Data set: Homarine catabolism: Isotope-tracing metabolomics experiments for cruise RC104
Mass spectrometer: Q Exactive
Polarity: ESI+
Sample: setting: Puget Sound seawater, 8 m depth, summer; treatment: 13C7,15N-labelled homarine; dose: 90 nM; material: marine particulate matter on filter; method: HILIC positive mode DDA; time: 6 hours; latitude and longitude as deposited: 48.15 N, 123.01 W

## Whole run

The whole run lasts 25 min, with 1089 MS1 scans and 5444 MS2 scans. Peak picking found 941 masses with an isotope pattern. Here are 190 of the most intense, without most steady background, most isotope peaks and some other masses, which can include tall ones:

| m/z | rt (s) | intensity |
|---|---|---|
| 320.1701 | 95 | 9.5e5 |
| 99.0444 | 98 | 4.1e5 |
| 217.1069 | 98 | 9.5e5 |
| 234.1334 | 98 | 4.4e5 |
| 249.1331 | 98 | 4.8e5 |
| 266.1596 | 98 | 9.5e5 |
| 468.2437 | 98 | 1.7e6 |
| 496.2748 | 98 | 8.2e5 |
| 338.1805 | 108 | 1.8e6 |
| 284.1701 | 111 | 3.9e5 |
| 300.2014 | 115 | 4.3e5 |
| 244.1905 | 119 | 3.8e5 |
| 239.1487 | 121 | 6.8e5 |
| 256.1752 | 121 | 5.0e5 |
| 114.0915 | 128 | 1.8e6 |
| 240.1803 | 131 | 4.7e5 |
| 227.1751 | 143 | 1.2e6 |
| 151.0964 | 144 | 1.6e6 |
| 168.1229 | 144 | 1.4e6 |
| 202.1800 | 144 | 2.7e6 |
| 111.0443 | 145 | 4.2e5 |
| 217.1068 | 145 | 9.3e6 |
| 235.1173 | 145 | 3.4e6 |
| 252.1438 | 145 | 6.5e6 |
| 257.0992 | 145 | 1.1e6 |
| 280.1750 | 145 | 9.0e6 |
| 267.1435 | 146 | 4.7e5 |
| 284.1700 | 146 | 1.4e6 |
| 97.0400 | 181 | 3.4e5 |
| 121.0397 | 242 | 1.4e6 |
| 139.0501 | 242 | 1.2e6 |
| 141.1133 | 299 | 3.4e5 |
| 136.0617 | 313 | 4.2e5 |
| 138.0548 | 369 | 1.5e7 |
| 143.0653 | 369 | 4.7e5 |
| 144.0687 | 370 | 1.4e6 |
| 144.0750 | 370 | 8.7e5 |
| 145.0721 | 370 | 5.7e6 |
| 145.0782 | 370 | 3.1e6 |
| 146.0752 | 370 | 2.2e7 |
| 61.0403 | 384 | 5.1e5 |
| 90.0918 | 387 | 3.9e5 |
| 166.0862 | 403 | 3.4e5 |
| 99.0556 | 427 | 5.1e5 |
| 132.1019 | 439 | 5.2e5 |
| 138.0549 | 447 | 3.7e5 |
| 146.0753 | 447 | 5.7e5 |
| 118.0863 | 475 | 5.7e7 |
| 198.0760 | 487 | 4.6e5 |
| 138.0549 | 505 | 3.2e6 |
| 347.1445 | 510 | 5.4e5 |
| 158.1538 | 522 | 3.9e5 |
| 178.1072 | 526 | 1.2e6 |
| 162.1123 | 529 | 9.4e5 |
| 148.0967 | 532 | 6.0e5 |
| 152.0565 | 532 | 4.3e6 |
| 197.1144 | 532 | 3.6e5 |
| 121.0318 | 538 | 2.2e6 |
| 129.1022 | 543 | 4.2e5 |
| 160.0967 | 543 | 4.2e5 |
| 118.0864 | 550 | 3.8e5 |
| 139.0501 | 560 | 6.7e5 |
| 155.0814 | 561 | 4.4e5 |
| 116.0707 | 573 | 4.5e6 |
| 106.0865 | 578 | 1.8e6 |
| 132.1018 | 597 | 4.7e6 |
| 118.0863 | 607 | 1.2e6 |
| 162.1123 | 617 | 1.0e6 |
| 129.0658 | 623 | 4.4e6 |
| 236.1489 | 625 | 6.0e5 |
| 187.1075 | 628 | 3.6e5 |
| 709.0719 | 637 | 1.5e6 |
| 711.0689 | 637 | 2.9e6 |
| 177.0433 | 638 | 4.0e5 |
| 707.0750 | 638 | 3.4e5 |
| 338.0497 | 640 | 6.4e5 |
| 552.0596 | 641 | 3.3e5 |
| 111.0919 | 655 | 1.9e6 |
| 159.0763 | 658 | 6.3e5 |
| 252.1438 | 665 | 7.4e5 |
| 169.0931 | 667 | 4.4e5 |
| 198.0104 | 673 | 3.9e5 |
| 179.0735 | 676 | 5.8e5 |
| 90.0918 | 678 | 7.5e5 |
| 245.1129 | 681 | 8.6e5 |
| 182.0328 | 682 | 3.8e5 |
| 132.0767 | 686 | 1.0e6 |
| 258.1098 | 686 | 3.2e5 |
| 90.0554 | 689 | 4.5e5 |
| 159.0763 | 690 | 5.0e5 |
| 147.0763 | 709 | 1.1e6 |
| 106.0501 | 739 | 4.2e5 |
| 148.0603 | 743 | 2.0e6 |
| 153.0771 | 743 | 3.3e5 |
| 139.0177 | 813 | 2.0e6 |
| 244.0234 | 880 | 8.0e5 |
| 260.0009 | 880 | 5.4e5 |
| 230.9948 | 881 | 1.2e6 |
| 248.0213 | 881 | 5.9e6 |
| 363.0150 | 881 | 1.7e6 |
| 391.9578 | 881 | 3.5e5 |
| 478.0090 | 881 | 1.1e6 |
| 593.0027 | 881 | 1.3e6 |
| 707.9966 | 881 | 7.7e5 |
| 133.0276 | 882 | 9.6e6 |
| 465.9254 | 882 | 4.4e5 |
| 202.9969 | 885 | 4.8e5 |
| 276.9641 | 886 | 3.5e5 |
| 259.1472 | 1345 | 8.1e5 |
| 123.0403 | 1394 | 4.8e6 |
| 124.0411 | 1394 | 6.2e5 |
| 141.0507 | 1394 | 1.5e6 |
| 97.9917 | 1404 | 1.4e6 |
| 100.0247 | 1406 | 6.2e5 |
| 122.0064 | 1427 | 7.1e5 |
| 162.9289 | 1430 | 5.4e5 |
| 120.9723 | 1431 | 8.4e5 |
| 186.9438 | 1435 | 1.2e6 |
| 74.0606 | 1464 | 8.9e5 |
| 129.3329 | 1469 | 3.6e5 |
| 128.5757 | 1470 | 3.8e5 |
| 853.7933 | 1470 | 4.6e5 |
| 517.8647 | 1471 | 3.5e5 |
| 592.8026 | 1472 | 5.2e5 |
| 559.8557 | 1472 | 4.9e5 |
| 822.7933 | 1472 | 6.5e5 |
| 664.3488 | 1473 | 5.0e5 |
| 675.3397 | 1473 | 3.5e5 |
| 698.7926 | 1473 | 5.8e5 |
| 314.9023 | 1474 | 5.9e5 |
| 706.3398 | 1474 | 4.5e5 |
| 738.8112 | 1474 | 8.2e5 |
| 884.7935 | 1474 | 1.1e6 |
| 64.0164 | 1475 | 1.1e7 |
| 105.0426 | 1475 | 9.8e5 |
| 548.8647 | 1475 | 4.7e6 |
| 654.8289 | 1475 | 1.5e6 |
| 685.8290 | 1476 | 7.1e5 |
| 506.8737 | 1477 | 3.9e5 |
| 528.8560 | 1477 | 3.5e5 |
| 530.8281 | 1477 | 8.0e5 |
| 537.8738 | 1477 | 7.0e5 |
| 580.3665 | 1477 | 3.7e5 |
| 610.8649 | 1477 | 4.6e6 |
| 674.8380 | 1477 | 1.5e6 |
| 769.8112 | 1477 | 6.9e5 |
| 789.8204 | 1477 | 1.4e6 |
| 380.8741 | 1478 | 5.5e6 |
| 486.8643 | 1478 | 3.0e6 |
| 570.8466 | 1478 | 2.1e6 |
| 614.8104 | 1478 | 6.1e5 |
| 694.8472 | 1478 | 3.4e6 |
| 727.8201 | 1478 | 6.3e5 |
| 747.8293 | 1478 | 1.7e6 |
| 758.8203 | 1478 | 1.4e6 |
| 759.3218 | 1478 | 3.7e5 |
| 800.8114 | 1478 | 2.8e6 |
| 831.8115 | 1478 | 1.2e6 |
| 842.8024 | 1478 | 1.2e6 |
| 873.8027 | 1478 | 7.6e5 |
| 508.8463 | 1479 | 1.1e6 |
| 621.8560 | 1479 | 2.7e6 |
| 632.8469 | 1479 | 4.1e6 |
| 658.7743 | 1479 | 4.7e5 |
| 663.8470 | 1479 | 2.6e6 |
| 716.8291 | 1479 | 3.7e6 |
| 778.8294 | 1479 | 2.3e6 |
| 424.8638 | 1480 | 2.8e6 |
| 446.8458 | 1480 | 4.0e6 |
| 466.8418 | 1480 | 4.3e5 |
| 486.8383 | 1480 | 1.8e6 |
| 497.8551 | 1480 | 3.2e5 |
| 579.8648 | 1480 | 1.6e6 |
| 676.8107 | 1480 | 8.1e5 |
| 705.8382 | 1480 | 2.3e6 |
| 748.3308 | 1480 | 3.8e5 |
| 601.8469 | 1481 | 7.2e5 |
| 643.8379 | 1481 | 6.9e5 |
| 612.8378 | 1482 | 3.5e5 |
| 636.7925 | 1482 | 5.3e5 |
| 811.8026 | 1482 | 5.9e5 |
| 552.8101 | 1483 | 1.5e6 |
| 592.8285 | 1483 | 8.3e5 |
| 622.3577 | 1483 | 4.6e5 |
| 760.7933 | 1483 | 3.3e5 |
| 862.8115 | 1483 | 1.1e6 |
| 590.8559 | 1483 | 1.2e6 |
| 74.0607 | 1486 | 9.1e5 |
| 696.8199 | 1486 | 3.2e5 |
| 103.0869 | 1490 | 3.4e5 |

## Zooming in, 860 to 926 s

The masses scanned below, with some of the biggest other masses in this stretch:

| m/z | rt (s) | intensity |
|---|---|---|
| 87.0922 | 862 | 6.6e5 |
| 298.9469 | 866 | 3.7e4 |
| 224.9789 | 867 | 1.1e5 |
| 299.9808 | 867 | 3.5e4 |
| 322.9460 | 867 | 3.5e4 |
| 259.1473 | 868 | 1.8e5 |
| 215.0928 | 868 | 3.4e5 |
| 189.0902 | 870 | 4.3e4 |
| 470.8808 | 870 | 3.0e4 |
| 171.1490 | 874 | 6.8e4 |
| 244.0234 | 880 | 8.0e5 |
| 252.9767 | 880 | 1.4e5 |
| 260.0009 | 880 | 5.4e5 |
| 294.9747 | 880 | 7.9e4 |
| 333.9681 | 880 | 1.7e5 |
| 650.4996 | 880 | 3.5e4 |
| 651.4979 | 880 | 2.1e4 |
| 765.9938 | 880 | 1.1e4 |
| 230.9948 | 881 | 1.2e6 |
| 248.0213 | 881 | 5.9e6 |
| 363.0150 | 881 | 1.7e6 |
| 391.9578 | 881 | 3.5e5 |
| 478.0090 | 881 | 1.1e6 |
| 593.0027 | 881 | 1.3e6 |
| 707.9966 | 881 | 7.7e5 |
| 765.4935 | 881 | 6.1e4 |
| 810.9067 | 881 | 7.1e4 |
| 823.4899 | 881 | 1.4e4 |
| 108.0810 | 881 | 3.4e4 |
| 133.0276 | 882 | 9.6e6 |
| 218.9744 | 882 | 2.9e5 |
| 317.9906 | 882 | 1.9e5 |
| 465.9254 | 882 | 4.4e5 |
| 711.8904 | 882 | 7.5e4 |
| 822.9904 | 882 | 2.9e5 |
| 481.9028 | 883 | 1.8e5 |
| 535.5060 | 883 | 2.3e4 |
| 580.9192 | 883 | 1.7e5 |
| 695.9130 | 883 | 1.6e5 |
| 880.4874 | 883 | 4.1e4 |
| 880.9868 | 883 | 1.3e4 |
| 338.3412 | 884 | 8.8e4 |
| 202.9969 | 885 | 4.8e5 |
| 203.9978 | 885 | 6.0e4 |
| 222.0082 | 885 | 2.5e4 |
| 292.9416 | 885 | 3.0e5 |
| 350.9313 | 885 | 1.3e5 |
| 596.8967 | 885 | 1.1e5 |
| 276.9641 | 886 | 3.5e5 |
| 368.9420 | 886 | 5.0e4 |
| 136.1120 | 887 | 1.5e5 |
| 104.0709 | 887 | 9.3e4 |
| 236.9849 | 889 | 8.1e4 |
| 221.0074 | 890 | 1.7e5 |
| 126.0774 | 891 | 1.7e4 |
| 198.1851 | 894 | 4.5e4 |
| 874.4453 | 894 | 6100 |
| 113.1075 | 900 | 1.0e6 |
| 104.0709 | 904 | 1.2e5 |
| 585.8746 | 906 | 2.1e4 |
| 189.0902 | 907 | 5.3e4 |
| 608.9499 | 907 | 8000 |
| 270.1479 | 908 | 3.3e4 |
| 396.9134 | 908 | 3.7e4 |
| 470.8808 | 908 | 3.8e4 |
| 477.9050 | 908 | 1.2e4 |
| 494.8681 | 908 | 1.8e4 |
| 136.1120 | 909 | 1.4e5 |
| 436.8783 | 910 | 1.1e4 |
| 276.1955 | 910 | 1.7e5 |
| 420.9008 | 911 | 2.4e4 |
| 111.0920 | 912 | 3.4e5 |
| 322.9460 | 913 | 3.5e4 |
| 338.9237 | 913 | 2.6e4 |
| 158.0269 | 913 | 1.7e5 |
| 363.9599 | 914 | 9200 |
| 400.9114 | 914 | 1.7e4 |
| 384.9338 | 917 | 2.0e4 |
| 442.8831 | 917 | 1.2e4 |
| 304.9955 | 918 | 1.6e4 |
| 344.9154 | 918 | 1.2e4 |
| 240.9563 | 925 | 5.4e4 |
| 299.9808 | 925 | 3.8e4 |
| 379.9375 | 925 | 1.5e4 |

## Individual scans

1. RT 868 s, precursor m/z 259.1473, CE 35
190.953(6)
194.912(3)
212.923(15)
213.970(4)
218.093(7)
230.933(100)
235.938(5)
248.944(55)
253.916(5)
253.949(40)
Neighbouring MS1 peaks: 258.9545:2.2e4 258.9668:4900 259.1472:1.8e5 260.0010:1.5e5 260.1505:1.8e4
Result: Reads as inorganic or metal-containing ion.

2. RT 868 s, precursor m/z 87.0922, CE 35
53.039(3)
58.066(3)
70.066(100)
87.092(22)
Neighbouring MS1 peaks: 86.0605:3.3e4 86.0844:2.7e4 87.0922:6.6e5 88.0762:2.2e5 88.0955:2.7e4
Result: Ion C4H11N2+, likely [M+H]+ of C4H10N2; structure open.
Possible structures for C4H10N2 [M+H]+ (probability):
  2-methylprop-1-ene-1,1-diamine, CC(C)=C(N)N (0.11)
  1-imino-2-methylpropan-2-amine, CC(C)(N)C=N (0.04)
  but-3-ene-1,1-diamine, C=CCC(N)N (0.04)
  2-(methylideneamino)propan-2-amine, C=NC(C)(C)N (0.04)
  pyrrolidin-3-amine, NC1CCNC1 (0.03)
  not listed (0.74)
Peak formulas, by exact mass:
  m/z 70.066 C4H8N+
  m/z 87.092 precursor

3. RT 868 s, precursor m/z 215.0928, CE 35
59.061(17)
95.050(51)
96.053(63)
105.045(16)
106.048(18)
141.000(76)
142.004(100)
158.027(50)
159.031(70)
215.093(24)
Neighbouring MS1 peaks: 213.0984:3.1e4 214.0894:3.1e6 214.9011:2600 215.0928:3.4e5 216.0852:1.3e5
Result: Mass differences fit C4H8 to 159.031. Small ions: 105.045 C6H5N2+, 95.050 C6H7O+. Formula: undetermined. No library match.

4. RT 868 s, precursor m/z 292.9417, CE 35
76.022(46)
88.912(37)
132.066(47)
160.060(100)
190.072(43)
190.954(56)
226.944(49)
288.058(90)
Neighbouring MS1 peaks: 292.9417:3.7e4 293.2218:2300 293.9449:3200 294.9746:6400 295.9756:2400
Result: Reads as inorganic or metal-containing ion. A better scan would help confirm this.

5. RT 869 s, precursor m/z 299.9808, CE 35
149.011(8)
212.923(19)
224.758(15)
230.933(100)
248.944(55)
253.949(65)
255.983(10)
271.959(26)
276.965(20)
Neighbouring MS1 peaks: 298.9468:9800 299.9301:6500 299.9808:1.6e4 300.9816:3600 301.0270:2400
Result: Reads as inorganic or metal-containing ion.

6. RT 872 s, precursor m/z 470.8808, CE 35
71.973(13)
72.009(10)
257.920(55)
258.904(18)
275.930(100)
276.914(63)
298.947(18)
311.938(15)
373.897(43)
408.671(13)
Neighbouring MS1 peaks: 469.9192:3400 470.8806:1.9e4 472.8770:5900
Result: Reads as inorganic or metal-containing ion.

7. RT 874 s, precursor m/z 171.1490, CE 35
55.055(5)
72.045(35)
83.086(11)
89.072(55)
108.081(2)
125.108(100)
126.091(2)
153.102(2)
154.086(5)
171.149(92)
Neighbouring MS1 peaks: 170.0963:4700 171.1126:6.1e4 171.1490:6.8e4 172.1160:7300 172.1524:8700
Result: Ion C9H19N2O+, likely [M+H]+ of C9H18N2O; structure open. A better scan would help confirm this.
Peak formulas, by exact mass:
  m/z 55.055 C4H7+
  m/z 72.045 C3H6NO+
  m/z 83.086 C6H11+
  m/z 89.072 C3H9N2O+
  m/z 125.108 C7H13N2+
  m/z 171.149 precursor

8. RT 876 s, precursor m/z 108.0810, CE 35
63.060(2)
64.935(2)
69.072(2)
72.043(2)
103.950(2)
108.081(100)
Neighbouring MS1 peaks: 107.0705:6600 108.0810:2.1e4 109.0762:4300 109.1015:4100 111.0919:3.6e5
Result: Best ion formula, uncertain: C7H10N+. May be an in-source fragment.

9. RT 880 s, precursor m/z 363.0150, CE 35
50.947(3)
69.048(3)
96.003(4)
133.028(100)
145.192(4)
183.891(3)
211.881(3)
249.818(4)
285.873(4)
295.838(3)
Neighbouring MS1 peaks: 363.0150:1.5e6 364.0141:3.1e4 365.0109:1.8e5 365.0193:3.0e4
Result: Candidate ion formulas, none certain: C15H6F3N4O2S+ 0.18. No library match.

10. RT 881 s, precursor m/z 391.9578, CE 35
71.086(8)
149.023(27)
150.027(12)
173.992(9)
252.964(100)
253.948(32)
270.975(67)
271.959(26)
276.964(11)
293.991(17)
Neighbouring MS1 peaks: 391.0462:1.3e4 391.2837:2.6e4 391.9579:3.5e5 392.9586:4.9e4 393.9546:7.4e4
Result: Reads as inorganic or metal-containing ion.

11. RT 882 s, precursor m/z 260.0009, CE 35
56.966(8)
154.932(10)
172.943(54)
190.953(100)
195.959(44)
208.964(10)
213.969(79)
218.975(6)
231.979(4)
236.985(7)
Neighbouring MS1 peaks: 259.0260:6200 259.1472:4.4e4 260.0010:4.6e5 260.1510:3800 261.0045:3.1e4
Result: Reads as inorganic or metal-containing ion.

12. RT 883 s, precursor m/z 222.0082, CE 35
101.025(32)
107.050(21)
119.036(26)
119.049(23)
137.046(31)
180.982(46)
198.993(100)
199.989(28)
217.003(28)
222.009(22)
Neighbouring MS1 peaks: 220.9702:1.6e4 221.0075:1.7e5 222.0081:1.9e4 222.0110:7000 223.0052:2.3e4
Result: Likely iron adduct ion: FeC8H10N2O2+.

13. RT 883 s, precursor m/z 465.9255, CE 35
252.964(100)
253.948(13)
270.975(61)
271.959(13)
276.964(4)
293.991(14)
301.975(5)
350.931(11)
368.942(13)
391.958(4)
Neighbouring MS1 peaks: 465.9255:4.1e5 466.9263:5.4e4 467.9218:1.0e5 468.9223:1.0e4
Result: Reads as inorganic or metal-containing ion.

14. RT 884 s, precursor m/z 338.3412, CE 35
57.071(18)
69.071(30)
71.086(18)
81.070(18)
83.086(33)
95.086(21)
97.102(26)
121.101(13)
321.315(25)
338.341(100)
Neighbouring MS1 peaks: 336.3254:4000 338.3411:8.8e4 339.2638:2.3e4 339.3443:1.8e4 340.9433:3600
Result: Ion C22H44NO+, likely [M+H]+ of C22H43NO; structure open.
Peak formulas, by exact mass:
  m/z 57.071 C4H9+
  m/z 69.071 C5H9+
  m/z 71.086 C5H11+
  m/z 81.070 C6H9+
  m/z 83.086 C6H11+
  m/z 95.086 C7H11+
  m/z 97.102 C7H13+
  m/z 121.101 C9H13+
  m/z 338.341 precursor

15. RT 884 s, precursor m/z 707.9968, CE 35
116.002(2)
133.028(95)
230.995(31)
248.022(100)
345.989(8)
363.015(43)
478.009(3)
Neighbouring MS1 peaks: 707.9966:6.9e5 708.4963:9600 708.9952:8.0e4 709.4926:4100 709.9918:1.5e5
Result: Formula: undetermined. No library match.

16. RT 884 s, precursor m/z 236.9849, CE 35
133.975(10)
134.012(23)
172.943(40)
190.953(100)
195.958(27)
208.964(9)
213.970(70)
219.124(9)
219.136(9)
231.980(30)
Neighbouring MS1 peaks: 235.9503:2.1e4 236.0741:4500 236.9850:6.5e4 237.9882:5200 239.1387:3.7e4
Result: Reads as inorganic or metal-containing ion.

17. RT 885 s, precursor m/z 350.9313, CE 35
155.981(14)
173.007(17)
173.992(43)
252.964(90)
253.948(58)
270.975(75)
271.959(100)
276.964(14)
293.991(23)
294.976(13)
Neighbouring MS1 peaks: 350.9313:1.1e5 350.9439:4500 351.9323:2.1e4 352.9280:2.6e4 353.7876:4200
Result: Reads as inorganic or metal-containing ion.

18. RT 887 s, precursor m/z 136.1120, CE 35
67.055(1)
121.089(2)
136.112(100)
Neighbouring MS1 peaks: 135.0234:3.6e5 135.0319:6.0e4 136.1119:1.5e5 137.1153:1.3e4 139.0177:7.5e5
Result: The ion is C9H14N+.
Peak formulas, by exact mass:
  m/z 67.055 C5H7+
  m/z 121.089 C8H11N+•
  m/z 136.112 precursor

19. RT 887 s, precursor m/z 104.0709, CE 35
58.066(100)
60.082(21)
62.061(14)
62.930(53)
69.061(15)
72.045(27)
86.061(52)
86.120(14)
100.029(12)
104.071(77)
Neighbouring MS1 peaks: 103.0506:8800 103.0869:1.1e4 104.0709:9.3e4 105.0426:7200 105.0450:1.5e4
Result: Ion C4H10NO2+, likely [M+H]+ of C4H9NO2; structure open. Class: Carboxylic acids and derivatives.
Possible structures for C4H9NO2 [M+H]+ (probability):
  3-aminoisobutanoic acid, CC(CN)C(=O)O (0.45)
  not listed (0.55)
Peak formulas, by exact mass:
  m/z 58.066 C3H8N+
  m/z 60.082 C3H10N+
  m/z 62.061 C2H8NO+
  m/z 72.045 C3H6NO+
  m/z 86.061 C4H8NO+
  m/z 104.071 precursor

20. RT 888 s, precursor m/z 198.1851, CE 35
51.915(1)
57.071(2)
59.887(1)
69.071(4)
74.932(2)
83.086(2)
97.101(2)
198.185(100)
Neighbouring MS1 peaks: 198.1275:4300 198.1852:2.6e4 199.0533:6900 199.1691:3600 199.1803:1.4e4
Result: The ion is C12H24NO+.
Peak formulas, by exact mass:
  m/z 57.071 C4H9+
  m/z 69.071 C5H9+
  m/z 83.086 C6H11+
  m/z 97.101 C7H13+
  m/z 198.185 precursor

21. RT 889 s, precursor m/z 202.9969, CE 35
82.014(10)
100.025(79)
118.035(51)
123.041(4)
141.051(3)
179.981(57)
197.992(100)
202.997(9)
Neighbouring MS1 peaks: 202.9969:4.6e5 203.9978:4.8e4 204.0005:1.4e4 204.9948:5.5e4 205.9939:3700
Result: Likely magnesium adduct ion: MgC4H7N2O4S+.

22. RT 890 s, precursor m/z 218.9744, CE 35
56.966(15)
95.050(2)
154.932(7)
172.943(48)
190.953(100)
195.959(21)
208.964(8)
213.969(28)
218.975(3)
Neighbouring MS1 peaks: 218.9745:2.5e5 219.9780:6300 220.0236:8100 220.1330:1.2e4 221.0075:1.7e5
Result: Reads as inorganic or metal-containing ion.

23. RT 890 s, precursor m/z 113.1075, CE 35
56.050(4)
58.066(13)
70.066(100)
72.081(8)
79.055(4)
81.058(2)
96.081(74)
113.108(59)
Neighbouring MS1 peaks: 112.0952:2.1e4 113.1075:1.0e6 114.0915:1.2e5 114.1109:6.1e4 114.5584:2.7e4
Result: Ion C6H13N2+, likely [M+H]+ of C6H12N2; structure open.
Peak formulas, by exact mass:
  m/z 56.050 C3H6N+
  m/z 58.066 C3H8N+
  m/z 70.066 C4H8N+
  m/z 72.081 C4H10N+
  m/z 96.081 C6H10N+
  m/z 113.108 precursor

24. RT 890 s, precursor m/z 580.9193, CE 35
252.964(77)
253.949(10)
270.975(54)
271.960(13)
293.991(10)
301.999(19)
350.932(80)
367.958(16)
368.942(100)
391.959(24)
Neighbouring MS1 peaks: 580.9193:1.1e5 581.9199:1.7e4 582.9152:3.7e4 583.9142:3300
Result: Reads as inorganic or metal-containing ion.

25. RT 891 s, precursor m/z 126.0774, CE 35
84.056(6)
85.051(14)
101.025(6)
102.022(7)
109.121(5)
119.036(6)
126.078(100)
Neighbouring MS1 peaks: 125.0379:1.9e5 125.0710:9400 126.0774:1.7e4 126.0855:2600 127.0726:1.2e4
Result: The ion is C4H8N5+.

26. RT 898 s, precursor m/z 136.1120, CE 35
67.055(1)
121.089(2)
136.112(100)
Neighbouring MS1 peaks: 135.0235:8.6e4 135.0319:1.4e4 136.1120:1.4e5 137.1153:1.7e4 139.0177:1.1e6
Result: The ion is C9H14N+.
Peak formulas, by exact mass:
  m/z 67.055 C5H7+
  m/z 121.089 C8H11N+•
  m/z 136.112 precursor

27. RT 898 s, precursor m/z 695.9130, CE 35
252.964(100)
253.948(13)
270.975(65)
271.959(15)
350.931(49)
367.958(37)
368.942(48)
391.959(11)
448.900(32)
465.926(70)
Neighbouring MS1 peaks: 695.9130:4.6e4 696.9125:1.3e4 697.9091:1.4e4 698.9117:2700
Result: Reads as inorganic or metal-containing ion.

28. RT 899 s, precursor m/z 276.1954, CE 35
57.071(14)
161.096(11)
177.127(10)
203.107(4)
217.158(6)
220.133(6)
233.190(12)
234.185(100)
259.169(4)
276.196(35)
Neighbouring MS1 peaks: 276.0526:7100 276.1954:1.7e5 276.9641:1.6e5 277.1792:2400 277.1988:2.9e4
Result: The ion is C17H26NO2+.
Possible structures for C17H25NO2 [M+H]+ (probability):
  CC(C)(C)c1cc(C2CC(=O)N2)cc(C(C)(C)C)c1O (in silico) (0.10)
  3-(3,5-ditert-butyl-2-hydroxyphenyl)prop-2-enamide, CC(C)(C)c1cc(C=CC(N)=O)c(O)c(C(C)(C)C)c1 (0.03)
  not listed (0.87)
Peak formulas, by exact mass:
  m/z 57.071 C4H9+
  m/z 161.096 C11H13O+
  m/z 177.127 C12H17O+
  m/z 217.158 C15H21O+
  m/z 220.133 C13H18NO2+
  m/z 233.190 C16H25O+
  m/z 234.185 C15H24NO+
  m/z 259.169 C17H23O2+
  m/z 276.196 precursor

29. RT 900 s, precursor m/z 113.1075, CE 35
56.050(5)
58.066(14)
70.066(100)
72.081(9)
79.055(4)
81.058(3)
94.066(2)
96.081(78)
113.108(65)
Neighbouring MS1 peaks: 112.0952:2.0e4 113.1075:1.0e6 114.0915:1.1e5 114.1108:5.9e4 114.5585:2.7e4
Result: Ion C6H13N2+, likely [M+H]+ of C6H12N2; structure open.
Peak formulas, by exact mass:
  m/z 56.050 C3H6N+
  m/z 58.066 C3H8N+
  m/z 70.066 C4H8N+
  m/z 72.081 C4H10N+
  m/z 96.081 C6H10N+
  m/z 113.108 precursor

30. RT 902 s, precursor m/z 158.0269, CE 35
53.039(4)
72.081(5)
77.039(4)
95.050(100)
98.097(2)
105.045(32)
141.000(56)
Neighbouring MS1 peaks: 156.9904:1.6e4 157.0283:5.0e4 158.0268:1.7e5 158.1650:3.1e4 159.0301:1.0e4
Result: C6H7NO2S, seen as [M+H]+. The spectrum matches Benzenesulfonamide, N=S(=O)(O)c1ccccc1 (MSI level 2). Stereochemistry is not determined.
Peak formulas, by exact mass:
  m/z 53.039 C4H5+
  m/z 77.039 C6H5+ phenyl
  m/z 95.050 C6H7O+
  m/z 141.000 C6H5O2S+

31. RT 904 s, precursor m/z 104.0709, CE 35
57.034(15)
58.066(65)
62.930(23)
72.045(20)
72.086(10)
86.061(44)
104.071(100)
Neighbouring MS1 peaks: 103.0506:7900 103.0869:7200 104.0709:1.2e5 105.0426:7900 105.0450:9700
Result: Ion C4H10NO2+, likely [M+H]+ of C4H9NO2; structure open. Class: Carboxylic acids and derivatives.
Possible structures for C4H9NO2 [M+H]+ (probability):
  3-aminoisobutanoic acid, CC(CN)C(=O)O (0.46)
  not listed (0.54)
Peak formulas, by exact mass:
  m/z 57.034 C3H5O+
  m/z 58.066 C3H8N+
  m/z 72.045 C3H6NO+
  m/z 86.061 C4H8NO+
  m/z 104.071 precursor

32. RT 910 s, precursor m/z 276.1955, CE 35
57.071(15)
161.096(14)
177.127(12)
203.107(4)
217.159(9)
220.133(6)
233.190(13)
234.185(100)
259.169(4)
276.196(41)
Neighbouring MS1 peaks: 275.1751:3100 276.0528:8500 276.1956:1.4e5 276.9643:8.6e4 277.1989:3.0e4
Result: The ion is C17H26NO2+.
Peak formulas, by exact mass:
  m/z 57.071 C4H9+
  m/z 161.096 C11H13O+
  m/z 177.127 C12H17O+
  m/z 203.107 C13H15O2+
  m/z 217.159 C15H21O+
  m/z 220.133 C13H18NO2+
  m/z 233.190 C16H25O+
  m/z 234.185 C15H24NO+
  m/z 259.169 C17H23O2+
  m/z 276.196 precursor

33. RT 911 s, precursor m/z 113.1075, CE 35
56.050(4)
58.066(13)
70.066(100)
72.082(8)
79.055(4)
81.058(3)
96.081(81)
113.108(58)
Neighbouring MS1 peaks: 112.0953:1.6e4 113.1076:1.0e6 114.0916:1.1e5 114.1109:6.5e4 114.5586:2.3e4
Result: Ion C6H13N2+, likely [M+H]+ of C6H12N2; structure open.
Peak formulas, by exact mass:
  m/z 56.050 C3H6N+
  m/z 58.066 C3H8N+
  m/z 70.066 C4H8N+
  m/z 72.082 C4H10N+
  m/z 96.081 C6H10N+
  m/z 113.108 precursor

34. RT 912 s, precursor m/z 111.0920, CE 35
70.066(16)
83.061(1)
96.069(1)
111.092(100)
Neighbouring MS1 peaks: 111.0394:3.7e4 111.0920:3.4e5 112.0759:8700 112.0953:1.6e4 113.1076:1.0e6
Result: The ion is C6H11N2+.
Peak formulas, by exact mass:
  m/z 70.066 C4H8N+
  m/z 111.092 precursor

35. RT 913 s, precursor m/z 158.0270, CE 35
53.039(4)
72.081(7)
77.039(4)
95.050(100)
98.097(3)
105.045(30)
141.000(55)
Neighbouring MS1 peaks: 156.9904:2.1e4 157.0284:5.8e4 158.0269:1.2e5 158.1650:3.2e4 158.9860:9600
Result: Benzenesulfonamide, C6H7NO2S, [M+H]+, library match (level 2). SMILES N=S(=O)(O)c1ccccc1.
Peak formulas, by exact mass:
  m/z 53.039 C4H5+
  m/z 77.039 C6H5+ phenyl
  m/z 95.050 C6H7O+
  m/z 141.000 C6H5O2S+

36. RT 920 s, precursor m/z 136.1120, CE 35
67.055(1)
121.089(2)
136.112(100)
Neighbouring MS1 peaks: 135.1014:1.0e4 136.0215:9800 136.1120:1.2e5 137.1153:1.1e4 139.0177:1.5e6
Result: The ion is C9H14N+.
Peak formulas, by exact mass:
  m/z 67.055 C5H7+
  m/z 121.089 C8H11N+•
  m/z 136.112 precursor

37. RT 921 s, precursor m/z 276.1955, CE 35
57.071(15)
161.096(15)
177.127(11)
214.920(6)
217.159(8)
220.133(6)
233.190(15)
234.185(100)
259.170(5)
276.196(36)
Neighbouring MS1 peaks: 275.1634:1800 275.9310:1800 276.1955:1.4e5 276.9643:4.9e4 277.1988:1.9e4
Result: The ion is C17H26NO2+.
Peak formulas, by exact mass:
  m/z 57.071 C4H9+
  m/z 161.096 C11H13O+
  m/z 177.127 C12H17O+
  m/z 217.159 C15H21O+
  m/z 220.133 C13H18NO2+
  m/z 233.190 C16H25O+
  m/z 234.185 C15H24NO+
  m/z 259.170 C17H23O2+
  m/z 276.196 precursor

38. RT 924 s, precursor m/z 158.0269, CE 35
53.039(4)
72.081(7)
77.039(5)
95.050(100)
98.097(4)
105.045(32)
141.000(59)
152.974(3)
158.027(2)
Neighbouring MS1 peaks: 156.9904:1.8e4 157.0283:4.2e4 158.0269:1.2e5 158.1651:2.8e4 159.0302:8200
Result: Neutral formula C6H7NO2S ([M+H]+); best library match Benzenesulfonamide, SMILES N=S(=O)(O)c1ccccc1.
Peak formulas, by exact mass:
  m/z 53.039 C4H5+
  m/z 77.039 C6H5+ phenyl
  m/z 95.050 C6H7O+
  m/z 141.000 C6H5O2S+
  m/z 158.027 precursor

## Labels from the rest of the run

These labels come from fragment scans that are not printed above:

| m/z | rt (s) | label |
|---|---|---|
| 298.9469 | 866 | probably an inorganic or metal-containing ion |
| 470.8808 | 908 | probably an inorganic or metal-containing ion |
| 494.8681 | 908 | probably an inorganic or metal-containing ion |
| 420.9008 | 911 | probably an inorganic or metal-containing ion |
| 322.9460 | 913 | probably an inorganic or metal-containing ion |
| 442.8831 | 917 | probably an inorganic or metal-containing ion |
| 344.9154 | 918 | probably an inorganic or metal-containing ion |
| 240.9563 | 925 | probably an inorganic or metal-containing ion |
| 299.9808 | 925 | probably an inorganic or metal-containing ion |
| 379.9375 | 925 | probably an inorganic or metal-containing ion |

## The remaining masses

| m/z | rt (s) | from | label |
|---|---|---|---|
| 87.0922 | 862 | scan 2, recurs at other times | probably C4H10N2 [M+H]+ (perhaps background, or a peak's tail) |
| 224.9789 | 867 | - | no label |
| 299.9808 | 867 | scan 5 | probably an inorganic or metal-containing ion |
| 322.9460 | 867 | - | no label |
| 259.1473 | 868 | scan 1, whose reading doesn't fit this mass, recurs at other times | no label (perhaps background, or a peak's tail) |
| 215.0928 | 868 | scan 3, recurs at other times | no label (perhaps background, or a peak's tail) |
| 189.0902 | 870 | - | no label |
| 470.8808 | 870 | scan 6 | probably an inorganic or metal-containing ion |
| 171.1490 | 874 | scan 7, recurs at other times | probably C9H18N2O [M+H]+ (perhaps background, or a peak's tail) |
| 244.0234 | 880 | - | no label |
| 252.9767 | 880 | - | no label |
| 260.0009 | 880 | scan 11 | probably an inorganic or metal-containing ion |
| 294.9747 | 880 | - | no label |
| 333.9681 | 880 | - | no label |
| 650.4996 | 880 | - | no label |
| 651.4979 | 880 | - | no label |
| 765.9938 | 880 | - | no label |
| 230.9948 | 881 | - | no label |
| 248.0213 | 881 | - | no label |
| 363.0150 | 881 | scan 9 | no label |
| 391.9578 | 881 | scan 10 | probably an inorganic or metal-containing ion |
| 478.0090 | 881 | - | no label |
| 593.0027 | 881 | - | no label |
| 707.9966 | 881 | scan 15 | no label |
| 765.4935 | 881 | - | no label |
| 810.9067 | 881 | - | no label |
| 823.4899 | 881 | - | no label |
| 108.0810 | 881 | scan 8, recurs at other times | tentatively C7H10N+ (perhaps background, or a peak's tail) |
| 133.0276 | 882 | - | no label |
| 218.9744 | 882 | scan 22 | probably an inorganic or metal-containing ion |
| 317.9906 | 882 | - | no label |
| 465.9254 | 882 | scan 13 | probably an inorganic or metal-containing ion |
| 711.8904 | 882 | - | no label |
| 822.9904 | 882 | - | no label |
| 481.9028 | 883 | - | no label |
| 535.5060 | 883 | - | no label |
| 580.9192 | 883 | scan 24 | probably an inorganic or metal-containing ion |
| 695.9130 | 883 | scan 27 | probably an inorganic or metal-containing ion |
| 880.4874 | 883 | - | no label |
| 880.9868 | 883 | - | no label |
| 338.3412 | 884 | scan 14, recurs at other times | probably C22H43NO [M+H]+ (perhaps background, or a peak's tail) |
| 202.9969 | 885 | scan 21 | probably a magnesium adduct ion |
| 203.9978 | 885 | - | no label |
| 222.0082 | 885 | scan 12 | probably an iron adduct ion |
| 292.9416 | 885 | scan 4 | probably an inorganic or metal-containing ion |
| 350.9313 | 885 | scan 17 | probably an inorganic or metal-containing ion |
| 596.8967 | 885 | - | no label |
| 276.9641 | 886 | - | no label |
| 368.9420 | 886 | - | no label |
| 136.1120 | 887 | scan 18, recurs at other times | C9H14N+ (perhaps background, or a peak's tail) |
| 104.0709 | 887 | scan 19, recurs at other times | probably C4H9NO2 [M+H]+ (perhaps background, or a peak's tail) |
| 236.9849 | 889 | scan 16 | probably an inorganic or metal-containing ion |
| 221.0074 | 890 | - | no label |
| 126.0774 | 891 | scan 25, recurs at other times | probably C4H8N5+ (perhaps background, or a peak's tail) |
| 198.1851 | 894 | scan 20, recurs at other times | C12H24NO+ (perhaps background, or a peak's tail) |
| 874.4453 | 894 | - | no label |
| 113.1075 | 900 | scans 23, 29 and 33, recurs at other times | probably C6H12N2 [M+H]+ (perhaps background, or a peak's tail) |
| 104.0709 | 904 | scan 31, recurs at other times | probably C4H9NO2 [M+H]+ (perhaps background, or a peak's tail) |
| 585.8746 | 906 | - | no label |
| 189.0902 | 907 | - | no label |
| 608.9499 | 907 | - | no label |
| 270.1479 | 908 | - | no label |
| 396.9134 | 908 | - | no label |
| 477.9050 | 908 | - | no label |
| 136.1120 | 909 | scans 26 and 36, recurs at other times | C9H14N+ (perhaps background, or a peak's tail) |
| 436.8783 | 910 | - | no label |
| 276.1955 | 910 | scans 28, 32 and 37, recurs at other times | C17H26NO2+ (perhaps background, or a peak's tail) |
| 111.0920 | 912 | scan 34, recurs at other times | C6H11N2+ (perhaps background, or a peak's tail) |
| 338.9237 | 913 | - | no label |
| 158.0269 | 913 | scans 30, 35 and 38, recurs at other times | putatively Benzenesulfonamide, C6H7NO2S [M+H]+ (perhaps background, or a peak's tail) |
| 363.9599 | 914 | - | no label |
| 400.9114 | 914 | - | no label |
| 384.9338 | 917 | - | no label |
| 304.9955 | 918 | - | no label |